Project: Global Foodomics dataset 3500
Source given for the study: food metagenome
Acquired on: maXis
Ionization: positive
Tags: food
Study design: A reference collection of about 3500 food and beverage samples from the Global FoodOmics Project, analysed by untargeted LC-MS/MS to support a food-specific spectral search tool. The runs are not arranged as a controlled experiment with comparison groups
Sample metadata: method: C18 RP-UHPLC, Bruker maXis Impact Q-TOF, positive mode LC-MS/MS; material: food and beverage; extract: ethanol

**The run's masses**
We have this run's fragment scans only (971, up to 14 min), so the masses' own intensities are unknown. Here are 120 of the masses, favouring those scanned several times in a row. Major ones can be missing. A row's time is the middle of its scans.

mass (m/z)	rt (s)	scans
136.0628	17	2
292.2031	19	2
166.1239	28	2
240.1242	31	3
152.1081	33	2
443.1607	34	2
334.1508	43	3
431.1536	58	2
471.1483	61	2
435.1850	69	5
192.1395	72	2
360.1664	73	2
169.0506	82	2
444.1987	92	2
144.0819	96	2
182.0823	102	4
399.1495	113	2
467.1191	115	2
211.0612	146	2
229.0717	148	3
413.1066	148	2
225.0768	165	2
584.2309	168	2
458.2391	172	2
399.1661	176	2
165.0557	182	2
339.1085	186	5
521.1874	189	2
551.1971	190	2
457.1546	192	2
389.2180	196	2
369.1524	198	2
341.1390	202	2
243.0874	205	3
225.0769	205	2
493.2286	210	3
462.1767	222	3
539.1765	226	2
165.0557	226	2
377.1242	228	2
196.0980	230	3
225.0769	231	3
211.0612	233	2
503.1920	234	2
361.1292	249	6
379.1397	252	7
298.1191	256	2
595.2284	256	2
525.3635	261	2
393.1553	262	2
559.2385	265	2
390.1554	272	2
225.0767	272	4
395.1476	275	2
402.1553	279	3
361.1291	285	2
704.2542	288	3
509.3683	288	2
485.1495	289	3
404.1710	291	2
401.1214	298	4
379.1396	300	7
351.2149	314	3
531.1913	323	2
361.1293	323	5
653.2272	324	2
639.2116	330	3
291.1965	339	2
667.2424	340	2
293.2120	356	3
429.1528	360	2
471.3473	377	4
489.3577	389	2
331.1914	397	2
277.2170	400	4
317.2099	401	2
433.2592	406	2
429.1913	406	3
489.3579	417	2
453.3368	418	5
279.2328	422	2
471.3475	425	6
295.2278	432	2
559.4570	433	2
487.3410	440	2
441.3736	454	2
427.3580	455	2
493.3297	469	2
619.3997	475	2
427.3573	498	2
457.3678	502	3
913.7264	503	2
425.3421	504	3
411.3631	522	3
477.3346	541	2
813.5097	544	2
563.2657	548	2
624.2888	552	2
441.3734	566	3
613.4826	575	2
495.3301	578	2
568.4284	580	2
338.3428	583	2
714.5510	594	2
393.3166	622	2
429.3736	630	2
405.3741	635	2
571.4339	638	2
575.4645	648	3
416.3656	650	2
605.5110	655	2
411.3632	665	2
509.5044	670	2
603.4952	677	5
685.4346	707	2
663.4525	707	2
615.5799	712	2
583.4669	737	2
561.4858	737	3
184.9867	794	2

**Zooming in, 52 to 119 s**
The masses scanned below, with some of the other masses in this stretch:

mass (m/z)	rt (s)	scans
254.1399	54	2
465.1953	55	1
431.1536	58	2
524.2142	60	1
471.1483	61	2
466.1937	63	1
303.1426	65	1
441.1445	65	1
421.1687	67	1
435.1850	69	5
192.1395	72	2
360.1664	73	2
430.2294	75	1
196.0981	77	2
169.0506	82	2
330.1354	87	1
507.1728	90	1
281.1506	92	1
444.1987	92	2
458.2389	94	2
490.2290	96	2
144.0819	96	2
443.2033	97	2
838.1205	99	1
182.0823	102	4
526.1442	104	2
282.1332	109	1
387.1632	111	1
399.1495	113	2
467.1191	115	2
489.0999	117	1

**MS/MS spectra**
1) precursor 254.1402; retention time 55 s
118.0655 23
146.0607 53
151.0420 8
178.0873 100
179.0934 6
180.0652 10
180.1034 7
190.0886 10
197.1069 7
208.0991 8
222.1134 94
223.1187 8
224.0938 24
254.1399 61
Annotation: Tentative composition C13H20NO4+. (p = 0.68).
Annotated peaks: 118.0655: C8H8N+; 178.0873: C10H12NO2+ (C3H8O2 lost); 180.1034: C10H14NO2+ (C3H6O2 lost); 208.0991: C11H14NO3+ (C2H6O lost); 222.1134: C12H16NO3+ (CH4O lost); 224.0938: C11H14NO4+ (C2H6 lost); 254.1399: C13H20NO4+ (precursor)

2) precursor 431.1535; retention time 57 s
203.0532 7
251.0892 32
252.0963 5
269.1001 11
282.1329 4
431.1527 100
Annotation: Composition C17H28NaO11+; not identified further. A better scan would help confirm this.

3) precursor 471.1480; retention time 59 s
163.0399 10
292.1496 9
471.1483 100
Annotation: Composition C19H28NaO12+; not identified further. This ion alone may not settle the call. (p = 0.97).
Annotated peaks: 163.0399: C9H7O3+; 471.1483: C19H28NaO12+ (precursor)

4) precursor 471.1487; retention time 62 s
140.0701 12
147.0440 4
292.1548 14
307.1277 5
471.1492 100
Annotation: Composition C19H28NaO12+; not identified further. This ion alone may not settle the call.

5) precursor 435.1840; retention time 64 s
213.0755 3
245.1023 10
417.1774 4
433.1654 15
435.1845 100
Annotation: Tentative composition C17H32NaO11+. A better scan would help confirm this. (p = 0.69).
Annotated peaks: 213.0755: C8H14NaO5+; 417.1774: C17H30NaO10+ (H2O lost); 435.1845: C17H32NaO11+ (precursor)

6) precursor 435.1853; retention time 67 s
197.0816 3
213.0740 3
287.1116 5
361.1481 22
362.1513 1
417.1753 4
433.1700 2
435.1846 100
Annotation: Ion C17H32NaO11+, likely [M+Na]+ of C17H32O11; structure open. (p = 0.70).
Annotated peaks: 197.0816: C10H13O4+; 213.0740: C8H14NaO5+; 287.1116: C11H20NaO7+; 361.1481: C14H26NaO9+ (C3H6O2 lost); 417.1753: C17H30NaO10+ (H2O lost); 435.1846: C17H32NaO11+ (precursor)

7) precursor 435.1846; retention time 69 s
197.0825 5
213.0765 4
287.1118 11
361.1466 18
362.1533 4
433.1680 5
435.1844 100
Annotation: Tentative composition C17H32NaO11+. A better scan would help confirm this.

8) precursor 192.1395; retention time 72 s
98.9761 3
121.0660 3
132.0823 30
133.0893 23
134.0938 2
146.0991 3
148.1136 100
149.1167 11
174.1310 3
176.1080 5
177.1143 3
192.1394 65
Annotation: Ion C12H18NO+, likely [M+H]+ of C12H17NO; structure open. (p = 0.71).
Annotated peaks: 132.0823: C9H10N+ (C3H8O lost); 133.0893: C9H11N+•; 148.1136: C10H14N+ (C2H4O lost); 176.1080: C11H14NO+ (CH4 lost); 192.1394: C12H18NO+ (precursor)

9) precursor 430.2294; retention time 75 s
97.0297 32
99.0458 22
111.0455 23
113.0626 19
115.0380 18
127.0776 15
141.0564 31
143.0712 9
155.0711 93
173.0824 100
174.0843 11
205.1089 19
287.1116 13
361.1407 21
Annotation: Tentative composition C17H36NO11+. This ion alone may not settle the call. (p = 0.72).
Annotated peaks: 97.0297: C5H5O2+; 111.0455: C6H7O2+; 141.0564: C7H9O3+; 143.0712: C7H11O3+; 155.0711: C8H11O3+; 173.0824: C8H13O4+; 205.1089: C9H17O5+

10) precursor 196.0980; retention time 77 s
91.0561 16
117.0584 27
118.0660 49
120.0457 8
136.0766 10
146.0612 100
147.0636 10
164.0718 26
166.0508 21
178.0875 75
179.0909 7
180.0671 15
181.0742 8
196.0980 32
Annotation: Level 3: related to the [M+H-H2O]+ ion of Dimetofrine, CNCC(O)c1cc(OC)c(O)c(OC)c1, with -CH2 (-14.0157 Da). (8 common, 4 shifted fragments) That gives C10H14NO3+. The scaffold is a hypothesis.
Annotated peaks: 118.0660: C8H8N+ (C2H6O3 lost); 136.0766: C8H10NO+ (C2H4O2 lost); 146.0612: C9H8NO+; 164.0718: C9H10NO2+ (CH4O lost); 166.0508: C8H8NO3+ (C2H6 lost); 178.0875: C10H12NO2+ (H2O lost); 180.0671: C9H10NO3+ (CH4 lost); 196.0980: C10H14NO3+ (precursor)

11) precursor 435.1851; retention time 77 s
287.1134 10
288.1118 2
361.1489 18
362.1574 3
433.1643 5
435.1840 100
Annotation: Ion C17H32NaO11+, likely [M+Na]+ of C17H32O11; structure open. (p = 0.72).
Annotated peaks: 287.1134: C11H20NaO7+; 361.1489: C14H26NaO9+ (C3H6O2 lost); 435.1840: C17H32NaO11+ (precursor)

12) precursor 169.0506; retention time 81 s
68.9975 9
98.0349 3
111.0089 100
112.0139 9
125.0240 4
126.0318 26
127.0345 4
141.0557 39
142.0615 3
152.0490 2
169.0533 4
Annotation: [M+H]+ of C8H8O4; best candidate, uncertain: 2,6-Dimethoxyquinone, COC1=CC(=O)C=C(OC)C1=O. (p = 0.60).
Ranked candidates for C8H8O4 [M+H]+: 2,6-Dimethoxyquinone, COC1=CC(=O)C=C(OC)C1=O 60%; 2,5-Dimethoxy-1,4-benzoquinone, COC1=CC(=O)C(OC)=CC1=O 14%; 4,5-dimethoxycyclohexa-3,5-diene-1,2-dione, COC1=CC(=O)C(=O)C=C1OC 5%; 3,5-dimethoxycyclohexa-3,5-diene-1,2-dione, COC1=CC(=O)C(=O)C(OC)=C1 4%; something else 17%
Annotated peaks: 68.9975: C3HO2+; 111.0089: C5H3O3+ (C3H6O lost); 125.0240: C6H5O3+ (C2H4O lost); 126.0318: C6H6O3+•; 141.0557: C7H9O3+ (CO lost)

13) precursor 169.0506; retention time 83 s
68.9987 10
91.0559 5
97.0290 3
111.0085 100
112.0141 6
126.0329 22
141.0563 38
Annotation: [M+H]+ of C8H8O4; best candidate, uncertain: 2,6-Dimethoxyquinone, COC1=CC(=O)C=C(OC)C1=O. (p = 0.60).
Ranked candidates for C8H8O4 [M+H]+: 2,6-Dimethoxyquinone, COC1=CC(=O)C=C(OC)C1=O 60%; 2,5-Dimethoxy-1,4-benzoquinone, COC1=CC(=O)C(OC)=CC1=O 14%; 4,5-dimethoxycyclohexa-3,5-diene-1,2-dione, COC1=CC(=O)C(=O)C=C1OC 5%; 3,5-dimethoxycyclohexa-3,5-diene-1,2-dione, COC1=CC(=O)C(=O)C(OC)=C1 4%; something else 17%
Annotated peaks: 111.0085: C5H3O3+ (C3H6O lost); 126.0329: C6H6O3+•; 141.0563: C7H9O3+ (CO lost)

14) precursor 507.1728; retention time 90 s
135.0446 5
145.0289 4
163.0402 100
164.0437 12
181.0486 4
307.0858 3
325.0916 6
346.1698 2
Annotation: Tentatively hebitol II, O=C(C=Cc1ccc(O)c(O)c1)OCC1OC(OCC(O)C(O)C(O)C(O)CO)C(O)C(O)C1O or a related isomer (C21H30O14, [M+H]+). (p = 0.61). Likely class: Fatty Acyls.
Annotated peaks: 135.0446: C8H7O2+; 163.0402: C9H7O3+

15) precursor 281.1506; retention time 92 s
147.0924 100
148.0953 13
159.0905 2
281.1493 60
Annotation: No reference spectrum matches. Ranked ion formulas (unconfirmed): C14H21N2O4+ 0.48. Small ions: 147.0924 C9H11N2+.

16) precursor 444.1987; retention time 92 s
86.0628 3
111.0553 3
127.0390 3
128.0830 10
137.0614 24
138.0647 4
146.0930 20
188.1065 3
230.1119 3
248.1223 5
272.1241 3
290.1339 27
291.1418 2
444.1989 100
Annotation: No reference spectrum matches. Formula: undetermined. Small ions: 146.0930 C5H12N3O2+, 137.0614 C8H9O2+, 111.0553 C5H7N2O+.

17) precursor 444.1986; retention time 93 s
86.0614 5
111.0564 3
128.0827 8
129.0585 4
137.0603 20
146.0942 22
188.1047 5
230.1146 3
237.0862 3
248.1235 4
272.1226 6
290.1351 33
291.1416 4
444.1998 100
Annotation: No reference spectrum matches. Formula: undetermined. Small ions: 128.0827 C5H10N3O+, 111.0564 C5H7N2O+, 86.0614 C4H8NO+.

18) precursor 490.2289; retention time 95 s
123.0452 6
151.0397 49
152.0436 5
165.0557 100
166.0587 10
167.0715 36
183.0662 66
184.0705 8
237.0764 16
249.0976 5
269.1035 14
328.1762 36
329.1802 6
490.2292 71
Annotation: Composition C22H36NO11+; not identified further. (p = 0.99). Likely class: Prenol lipids.
Ranked candidates: C=CC1C(OC2OC(CO)C(O)C(O)C2O)OC=C(C(=O)OC)C1CC(=O)OCC[N+](C)(C)C as [M]+ (in silico) 14%; C=C(C)CCOC(=O)CC1C(C(=O)OC)=COC(OC2OC(CO)C(O)C(O)C2O)C1=CC as [M+NH4]+ 13%; something else 73%
Annotated peaks: 123.0452: C7H7O2+; 151.0397: C8H7O3+; 165.0557: C9H9O3+; 167.0715: C9H11O3+; 183.0662: C9H11O4+; 237.0764: C12H13O5+; 249.0976: C10H17O7+; 269.1035: C13H17O6+; 328.1762: C16H26NO6+; 490.2292: C22H36NO11+ (precursor)

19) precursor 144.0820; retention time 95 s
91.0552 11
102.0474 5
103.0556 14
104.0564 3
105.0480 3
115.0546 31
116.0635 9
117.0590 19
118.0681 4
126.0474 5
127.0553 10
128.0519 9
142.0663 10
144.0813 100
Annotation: Composition C10H10N+; not identified further. (p = 1.00).
Annotated peaks: 91.0552: C7H7+ (C3H3N lost); 102.0474: C8H6+•; 103.0556: C8H7+ (C2H3N lost); 115.0546: C9H7+ (CH3N lost); 116.0635: C9H8+•; 117.0590: C8H7N+•; 126.0474: C10H6+•; 127.0553: C10H7+ (NH3 lost); 144.0813: C10H10N+ (precursor)

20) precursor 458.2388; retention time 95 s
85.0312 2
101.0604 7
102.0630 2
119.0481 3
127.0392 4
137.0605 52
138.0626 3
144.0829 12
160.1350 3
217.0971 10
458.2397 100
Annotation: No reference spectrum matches. Formula: undetermined. Small ions: 160.1350 C8H18NO2+, 101.0604 C5H9O2+.

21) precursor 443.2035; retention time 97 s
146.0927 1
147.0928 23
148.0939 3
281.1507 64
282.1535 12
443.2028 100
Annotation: Tentative composition C20H31N2O9+. (p = 0.53).
Annotated peaks: 147.0928: C9H11N2+; 281.1507: C14H21N2O4+; 443.2028: C20H31N2O9+ (precursor)

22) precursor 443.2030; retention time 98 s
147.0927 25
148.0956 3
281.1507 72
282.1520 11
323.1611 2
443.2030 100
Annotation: Tentative composition C20H31N2O9+. (p = 0.53).
Annotated peaks: 147.0927: C9H11N2+; 281.1507: C14H21N2O4+; 443.2030: C20H31N2O9+ (precursor)

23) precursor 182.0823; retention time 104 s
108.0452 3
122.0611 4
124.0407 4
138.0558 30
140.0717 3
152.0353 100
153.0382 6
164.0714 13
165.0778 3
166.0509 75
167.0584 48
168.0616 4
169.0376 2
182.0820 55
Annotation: Ion C9H12NO3+, likely [M+H]+ of C9H11NO3; structure open. (p = 0.91).
Ranked candidates for C9H11NO3 [M+H]+: methyl 5-(1-hydroxyethyl)pyridine-3-carboxylate, COC(=O)c1cncc(C(C)O)c1 21%; something else 79%
Annotated peaks: 124.0407: C6H6NO2+ (C3H6O lost); 138.0558: C7H8NO2+ (C2H4O lost); 152.0353: C7H6NO3+ (C2H6 lost); 164.0714: C9H10NO2+ (H2O lost); 166.0509: C8H8NO3+ (CH4 lost); 167.0584: C8H9NO3+•; 182.0820: C9H12NO3+ (precursor)

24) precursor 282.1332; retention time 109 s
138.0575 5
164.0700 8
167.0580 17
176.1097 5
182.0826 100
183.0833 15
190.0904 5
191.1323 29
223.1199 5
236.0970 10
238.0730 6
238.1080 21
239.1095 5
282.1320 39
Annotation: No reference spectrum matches. Ranked ion formulas (unconfirmed): C14H20NO5+ 0.42.

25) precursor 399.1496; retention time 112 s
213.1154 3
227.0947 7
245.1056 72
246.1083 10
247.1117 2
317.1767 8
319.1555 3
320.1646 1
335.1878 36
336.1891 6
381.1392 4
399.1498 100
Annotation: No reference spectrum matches. Ranked ion formulas (unconfirmed): C20H23N4O3S+ 0.67. Top candidate: [M+H]+ of C20H22N4O3S. Assuming C20H23N4O3S+: fragments: 381.1392 C20H21N4O2S+, 335.1878 C20H23N4O+, 317.1767 C20H21N4+, 245.1056 C12H13N4O2+, 227.0947 C12H11N4O+, 213.1154 C12H13N4+.

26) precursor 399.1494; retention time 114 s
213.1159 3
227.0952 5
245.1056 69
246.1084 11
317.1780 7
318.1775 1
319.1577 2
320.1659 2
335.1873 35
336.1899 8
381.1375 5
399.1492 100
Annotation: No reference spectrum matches. Ranked ion formulas (unconfirmed): C20H23N4O3S+ 0.62. Top candidate: [M+H]+ of C20H22N4O3S. Assuming C20H23N4O3S+: fragments: 335.1873 C20H23N4O+, 317.1780 C20H21N4+, 245.1056 C12H13N4O2+, 227.0952 C12H11N4O+.

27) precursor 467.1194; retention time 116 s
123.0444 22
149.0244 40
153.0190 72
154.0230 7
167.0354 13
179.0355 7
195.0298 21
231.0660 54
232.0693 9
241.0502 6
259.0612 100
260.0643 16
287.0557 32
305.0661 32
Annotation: [M+H]+ of C21H22O12: Taxifolin 7-glucoside, O=C1c2c(O)cc(OC3OC(CO)C(O)C(O)C3O)cc2OC(c2ccc(O)c(O)c2)C1O, or an isomer much like it. (p = 0.94). Likely class: Flavonoids.
Ranked candidates for C21H22O12 [M+H]+: Taxifolin 7-glucoside, O=C1c2c(O)cc(OC3OC(CO)C(O)C(O)C3O)cc2OC(c2ccc(O)c(O)c2)C1O 8%; Taxifolin-3-glucoside, O=C1c2c(O)cc(O)cc2OC(c2ccc(O)c(O)c2)C1OC1OC(CO)C(O)C(O)C1O 5%; O=C1c2c(O)cc(O)cc2OC(c2ccc(O)c(OC3OC(CO)C(O)C(O)C3O)c2)C1O 4%; something else 83%
Annotated peaks: 123.0444: C7H7O2+; 149.0244: C8H5O3+; 153.0190: C7H5O4+; 167.0354: C8H7O4+; 179.0355: C9H7O4+; 195.0298: C9H7O5+; 231.0660: C13H11O4+; 241.0502: C14H9O4+; 259.0612: C14H11O5+; 287.0557: C15H11O6+; 305.0661: C15H13O7+

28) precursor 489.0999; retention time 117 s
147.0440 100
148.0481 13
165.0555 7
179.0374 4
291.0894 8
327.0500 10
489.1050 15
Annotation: Elutes with scan 27, and the two masses fit one molecule, C21H22O12, as [M+H]+ there and [M+Na]+ here. The ion is then C21H22NaO12+.

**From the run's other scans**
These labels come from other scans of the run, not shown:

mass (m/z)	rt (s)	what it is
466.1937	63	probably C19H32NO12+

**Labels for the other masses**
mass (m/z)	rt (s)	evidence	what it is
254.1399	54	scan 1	tentatively C13H20NO4+
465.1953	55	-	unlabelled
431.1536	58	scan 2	probably C17H28NaO11+
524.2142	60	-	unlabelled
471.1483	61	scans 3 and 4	probably C19H28NaO12+
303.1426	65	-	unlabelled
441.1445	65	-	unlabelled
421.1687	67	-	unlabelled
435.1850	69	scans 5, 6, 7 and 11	probably C17H32O11 [M+Na]+
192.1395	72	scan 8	probably C12H17NO [M+H]+
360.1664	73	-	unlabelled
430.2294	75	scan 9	tentatively C17H36NO11+
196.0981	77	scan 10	C10H14NO3+
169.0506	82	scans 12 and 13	tentatively 2,6-Dimethoxyquinone, C8H8O4 [M+H]+
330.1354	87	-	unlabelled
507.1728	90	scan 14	tentatively hebitol II or an isomer, C21H30O14 [M+H]+
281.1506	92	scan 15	unlabelled
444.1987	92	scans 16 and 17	unlabelled
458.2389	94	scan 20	unlabelled
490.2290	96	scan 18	C22H36NO11+
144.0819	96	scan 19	C10H10N+
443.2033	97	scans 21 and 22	tentatively C20H31N2O9+
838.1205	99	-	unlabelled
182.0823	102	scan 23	probably C9H11NO3 [M+H]+
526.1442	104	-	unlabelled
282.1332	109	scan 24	unlabelled
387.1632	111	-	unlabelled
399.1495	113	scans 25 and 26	unlabelled
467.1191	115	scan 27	Taxifolin 7-glucoside or an isomer, C21H22O12 [M+H]+
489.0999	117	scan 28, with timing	probably [M+Na]+ of the molecule that gives 467.1191 (Taxifolin 7-glucoside or an isomer)

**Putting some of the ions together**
- At 115 s, 2 masses probably come from one molecule, Taxifolin 7-glucoside or an isomer (C21H22O12): 467.1191 [M+H]+ and 489.0999 [M+Na]+.